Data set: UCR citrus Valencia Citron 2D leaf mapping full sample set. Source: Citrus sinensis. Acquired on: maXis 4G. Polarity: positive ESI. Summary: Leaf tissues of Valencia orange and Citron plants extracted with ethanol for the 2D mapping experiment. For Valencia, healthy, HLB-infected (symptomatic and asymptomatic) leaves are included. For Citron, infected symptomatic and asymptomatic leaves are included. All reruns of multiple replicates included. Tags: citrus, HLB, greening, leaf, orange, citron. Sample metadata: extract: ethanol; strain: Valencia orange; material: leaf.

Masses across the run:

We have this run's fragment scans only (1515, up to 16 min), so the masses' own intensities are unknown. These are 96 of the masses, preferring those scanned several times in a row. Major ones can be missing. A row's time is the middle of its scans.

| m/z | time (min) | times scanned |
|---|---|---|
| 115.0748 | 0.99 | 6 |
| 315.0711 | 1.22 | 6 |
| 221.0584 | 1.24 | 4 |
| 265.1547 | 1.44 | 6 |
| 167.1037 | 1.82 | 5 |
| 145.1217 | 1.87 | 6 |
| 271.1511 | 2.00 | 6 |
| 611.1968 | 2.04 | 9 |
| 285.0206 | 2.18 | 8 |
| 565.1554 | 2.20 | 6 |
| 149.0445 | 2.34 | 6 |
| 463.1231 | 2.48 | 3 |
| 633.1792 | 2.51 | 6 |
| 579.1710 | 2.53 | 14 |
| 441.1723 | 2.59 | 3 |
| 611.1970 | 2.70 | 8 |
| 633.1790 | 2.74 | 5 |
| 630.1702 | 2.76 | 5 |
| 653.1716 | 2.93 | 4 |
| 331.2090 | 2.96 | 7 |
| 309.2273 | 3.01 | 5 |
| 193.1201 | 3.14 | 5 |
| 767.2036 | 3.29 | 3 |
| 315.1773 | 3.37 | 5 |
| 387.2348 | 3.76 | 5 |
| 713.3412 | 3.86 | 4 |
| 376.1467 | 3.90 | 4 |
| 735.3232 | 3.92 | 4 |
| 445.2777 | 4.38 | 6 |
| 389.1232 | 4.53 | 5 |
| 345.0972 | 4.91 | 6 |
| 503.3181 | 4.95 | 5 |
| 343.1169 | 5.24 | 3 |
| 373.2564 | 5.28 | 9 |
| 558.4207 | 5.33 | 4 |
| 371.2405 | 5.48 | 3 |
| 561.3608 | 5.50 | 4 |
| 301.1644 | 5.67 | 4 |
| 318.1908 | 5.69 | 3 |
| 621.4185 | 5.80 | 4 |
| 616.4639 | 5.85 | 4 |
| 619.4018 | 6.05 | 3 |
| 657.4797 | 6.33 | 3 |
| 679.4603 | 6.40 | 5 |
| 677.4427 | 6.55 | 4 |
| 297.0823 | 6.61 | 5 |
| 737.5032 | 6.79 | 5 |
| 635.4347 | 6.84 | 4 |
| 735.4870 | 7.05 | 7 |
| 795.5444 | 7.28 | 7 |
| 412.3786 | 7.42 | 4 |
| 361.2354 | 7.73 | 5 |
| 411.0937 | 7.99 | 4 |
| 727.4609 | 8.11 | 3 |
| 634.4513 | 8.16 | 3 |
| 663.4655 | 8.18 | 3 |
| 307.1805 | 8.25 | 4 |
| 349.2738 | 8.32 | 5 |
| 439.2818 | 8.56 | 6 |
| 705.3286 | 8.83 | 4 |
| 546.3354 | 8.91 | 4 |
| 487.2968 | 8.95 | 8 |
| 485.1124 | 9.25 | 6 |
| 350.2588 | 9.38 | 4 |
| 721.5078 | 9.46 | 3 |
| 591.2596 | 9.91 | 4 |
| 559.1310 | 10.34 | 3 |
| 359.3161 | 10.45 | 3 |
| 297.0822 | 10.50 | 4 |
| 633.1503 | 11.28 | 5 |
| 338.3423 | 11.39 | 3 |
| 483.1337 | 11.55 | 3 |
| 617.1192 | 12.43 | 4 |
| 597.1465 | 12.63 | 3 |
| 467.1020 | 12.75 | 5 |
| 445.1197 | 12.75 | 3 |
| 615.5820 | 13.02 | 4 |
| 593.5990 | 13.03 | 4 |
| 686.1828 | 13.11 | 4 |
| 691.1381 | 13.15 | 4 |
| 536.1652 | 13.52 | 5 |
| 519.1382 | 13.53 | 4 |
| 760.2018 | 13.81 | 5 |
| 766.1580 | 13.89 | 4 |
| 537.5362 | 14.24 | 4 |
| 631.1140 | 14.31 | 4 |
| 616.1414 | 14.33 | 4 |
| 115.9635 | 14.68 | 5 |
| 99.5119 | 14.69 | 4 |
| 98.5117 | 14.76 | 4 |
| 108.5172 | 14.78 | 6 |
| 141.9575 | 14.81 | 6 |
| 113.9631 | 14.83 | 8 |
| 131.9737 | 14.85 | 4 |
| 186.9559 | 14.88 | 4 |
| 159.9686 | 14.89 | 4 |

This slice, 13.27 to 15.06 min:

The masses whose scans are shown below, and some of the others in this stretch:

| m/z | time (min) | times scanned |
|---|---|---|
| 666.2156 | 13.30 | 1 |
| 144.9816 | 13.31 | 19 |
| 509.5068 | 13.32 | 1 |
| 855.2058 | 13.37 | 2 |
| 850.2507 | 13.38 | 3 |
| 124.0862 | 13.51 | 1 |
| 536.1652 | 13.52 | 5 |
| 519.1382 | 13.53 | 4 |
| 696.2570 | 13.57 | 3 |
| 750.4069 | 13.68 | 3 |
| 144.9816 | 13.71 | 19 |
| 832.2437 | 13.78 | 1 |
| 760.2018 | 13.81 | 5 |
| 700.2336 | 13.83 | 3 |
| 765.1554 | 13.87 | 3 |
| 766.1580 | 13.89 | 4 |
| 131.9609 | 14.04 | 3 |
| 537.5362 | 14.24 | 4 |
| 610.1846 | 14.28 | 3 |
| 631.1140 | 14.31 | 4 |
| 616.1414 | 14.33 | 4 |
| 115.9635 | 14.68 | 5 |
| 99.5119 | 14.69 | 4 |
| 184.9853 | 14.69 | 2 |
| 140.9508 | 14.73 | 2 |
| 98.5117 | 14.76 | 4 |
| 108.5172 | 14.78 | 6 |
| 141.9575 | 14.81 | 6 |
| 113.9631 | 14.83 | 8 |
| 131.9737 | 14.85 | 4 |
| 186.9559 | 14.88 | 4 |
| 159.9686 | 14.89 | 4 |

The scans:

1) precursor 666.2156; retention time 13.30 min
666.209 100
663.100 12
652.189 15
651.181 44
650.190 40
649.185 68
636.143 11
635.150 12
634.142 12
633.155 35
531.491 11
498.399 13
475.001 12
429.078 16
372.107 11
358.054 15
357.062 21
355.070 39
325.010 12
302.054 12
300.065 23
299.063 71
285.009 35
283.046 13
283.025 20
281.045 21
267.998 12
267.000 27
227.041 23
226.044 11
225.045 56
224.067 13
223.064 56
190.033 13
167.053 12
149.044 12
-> Reads as siloxane background ion. This scan alone may not settle the call. Estimated probability 0.92.

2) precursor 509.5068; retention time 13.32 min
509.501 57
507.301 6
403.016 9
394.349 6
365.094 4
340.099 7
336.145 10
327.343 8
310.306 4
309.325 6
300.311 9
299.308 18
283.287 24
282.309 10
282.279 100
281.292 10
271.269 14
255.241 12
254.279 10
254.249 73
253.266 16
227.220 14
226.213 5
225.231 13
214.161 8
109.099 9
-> [M+H]+ of C32H64N2O2; a weak lead is N-[2-(tetradecanoylamino)ethyl]hexadecanamide, CCCCCCCCCCCCCCCC(=O)NCCNC(=O)CCCCCCCCCCCCC or something close to it. This scan alone may not settle the call. Estimated probability 0.59.
Peak formulas, by exact mass: 225.231: C14H29N2+ | 254.249: C16H32NO+ | 255.241: C15H31N2O+ | 282.279: C18H36NO+ | 309.325: C20H41N2+ | 509.501: C32H65N2O2+ (precursor)

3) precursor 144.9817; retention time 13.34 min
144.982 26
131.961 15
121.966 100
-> Reads as inorganic or metal-containing ion. Estimated probability 0.80.

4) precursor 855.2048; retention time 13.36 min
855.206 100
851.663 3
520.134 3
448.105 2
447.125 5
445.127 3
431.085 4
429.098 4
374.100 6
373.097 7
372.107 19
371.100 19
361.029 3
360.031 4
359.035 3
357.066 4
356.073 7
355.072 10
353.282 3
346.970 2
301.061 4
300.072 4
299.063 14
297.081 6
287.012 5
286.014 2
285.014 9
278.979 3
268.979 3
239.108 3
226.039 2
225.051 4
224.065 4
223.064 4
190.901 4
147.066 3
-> Best ion formula, uncertain: C42H40NaO18+. This scan alone may not settle the call. Estimated probability 0.73.
Peak formulas, by exact mass: 147.066: C6H11O4+ | 225.051: C12H10NaO3+ | 239.108: C16H15O2+ | 371.100: C25H16NaO2+ | 855.206: C42H40NaO18+ (precursor)

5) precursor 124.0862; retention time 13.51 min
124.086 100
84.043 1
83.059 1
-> The ion is C6H10N3+. This scan alone may not settle the call.

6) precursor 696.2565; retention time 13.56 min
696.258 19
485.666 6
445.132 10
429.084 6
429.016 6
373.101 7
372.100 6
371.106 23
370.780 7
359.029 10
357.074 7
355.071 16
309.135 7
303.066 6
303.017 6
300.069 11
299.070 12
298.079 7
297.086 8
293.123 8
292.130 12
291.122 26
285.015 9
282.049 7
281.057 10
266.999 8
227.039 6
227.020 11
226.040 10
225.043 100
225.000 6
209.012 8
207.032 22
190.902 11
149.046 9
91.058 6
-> Reads as siloxane background ion. This scan alone may not settle the call. Estimated probability 0.93.

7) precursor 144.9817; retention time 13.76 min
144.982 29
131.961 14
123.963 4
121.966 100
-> Reads as inorganic or metal-containing ion. Estimated probability 0.80.

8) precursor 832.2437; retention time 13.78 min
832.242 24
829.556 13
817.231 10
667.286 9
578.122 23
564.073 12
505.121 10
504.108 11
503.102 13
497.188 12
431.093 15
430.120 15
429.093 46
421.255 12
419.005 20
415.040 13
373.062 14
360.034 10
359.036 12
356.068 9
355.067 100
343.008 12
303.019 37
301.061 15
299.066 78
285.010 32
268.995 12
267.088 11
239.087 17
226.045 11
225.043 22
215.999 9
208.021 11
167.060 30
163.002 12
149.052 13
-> Reads as siloxane background ion. This scan alone may not settle the call. Estimated probability 0.93.

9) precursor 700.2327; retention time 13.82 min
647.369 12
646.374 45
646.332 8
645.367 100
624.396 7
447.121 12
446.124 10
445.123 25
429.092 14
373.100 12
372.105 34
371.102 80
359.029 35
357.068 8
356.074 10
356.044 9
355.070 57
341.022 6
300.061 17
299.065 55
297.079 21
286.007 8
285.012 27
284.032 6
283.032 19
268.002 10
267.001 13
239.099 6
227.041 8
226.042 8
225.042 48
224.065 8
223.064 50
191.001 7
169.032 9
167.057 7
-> Reads as siloxane background ion. This scan alone may not settle the call. Estimated probability 0.93.

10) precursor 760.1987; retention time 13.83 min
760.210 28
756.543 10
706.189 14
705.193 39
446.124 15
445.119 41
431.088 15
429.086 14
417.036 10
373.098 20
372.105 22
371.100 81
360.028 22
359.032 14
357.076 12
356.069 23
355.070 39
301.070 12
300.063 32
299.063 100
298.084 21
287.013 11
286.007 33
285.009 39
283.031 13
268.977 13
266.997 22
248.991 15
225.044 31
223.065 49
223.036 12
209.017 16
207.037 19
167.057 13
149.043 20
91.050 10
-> Reads as siloxane background ion. This scan alone may not settle the call. Estimated probability 0.93.

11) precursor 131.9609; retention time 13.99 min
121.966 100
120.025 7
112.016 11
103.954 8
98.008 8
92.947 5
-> Reads as inorganic or metal-containing ion. This scan alone may not settle the call. Estimated probability 0.75.

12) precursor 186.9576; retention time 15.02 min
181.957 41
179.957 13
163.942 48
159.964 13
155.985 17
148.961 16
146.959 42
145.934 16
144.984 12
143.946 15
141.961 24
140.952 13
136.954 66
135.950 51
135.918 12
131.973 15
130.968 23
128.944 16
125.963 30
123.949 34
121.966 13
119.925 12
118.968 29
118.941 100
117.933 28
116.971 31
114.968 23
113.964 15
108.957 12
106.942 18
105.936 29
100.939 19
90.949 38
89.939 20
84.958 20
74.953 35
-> Reads as inorganic or metal-containing ion. This scan alone may not settle the call. Estimated probability 0.78.

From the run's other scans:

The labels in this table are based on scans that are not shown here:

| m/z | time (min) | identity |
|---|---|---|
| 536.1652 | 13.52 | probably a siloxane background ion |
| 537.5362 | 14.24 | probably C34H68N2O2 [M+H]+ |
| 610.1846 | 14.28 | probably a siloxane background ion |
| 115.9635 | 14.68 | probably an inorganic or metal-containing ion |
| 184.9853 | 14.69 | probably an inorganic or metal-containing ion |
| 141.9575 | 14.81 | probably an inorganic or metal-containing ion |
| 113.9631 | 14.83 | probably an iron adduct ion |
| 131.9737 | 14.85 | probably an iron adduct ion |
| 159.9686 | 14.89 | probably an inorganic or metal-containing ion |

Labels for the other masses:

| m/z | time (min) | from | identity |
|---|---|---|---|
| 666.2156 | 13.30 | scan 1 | probably a siloxane background ion |
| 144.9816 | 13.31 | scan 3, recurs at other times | probably an inorganic or metal-containing ion (perhaps background, or a peak's tail) |
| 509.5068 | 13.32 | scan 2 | tentatively N-[2-(tetradecanoylamino)ethyl]hexadecanamide or an isomer, C32H64N2O2 [M+H]+, usually a lab contaminant |
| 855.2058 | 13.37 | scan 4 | tentatively C42H40NaO18+ |
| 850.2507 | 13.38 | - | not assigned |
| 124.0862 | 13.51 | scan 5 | probably C6H10N3+ |
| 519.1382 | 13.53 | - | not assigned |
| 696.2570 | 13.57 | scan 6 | probably a siloxane background ion |
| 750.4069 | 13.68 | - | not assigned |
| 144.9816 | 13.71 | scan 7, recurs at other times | probably an inorganic or metal-containing ion (perhaps background, or a peak's tail) |
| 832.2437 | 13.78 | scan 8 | probably a siloxane background ion |
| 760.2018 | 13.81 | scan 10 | probably a siloxane background ion |
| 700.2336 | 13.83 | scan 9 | probably a siloxane background ion |
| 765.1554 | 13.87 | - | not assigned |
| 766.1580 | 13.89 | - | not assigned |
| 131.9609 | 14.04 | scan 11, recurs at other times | probably an inorganic or metal-containing ion (perhaps background, or a peak's tail) |
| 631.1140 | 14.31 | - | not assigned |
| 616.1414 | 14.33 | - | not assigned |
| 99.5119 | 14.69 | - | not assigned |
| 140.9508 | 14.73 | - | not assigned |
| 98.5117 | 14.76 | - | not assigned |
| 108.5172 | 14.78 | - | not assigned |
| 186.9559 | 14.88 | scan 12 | probably an inorganic or metal-containing ion |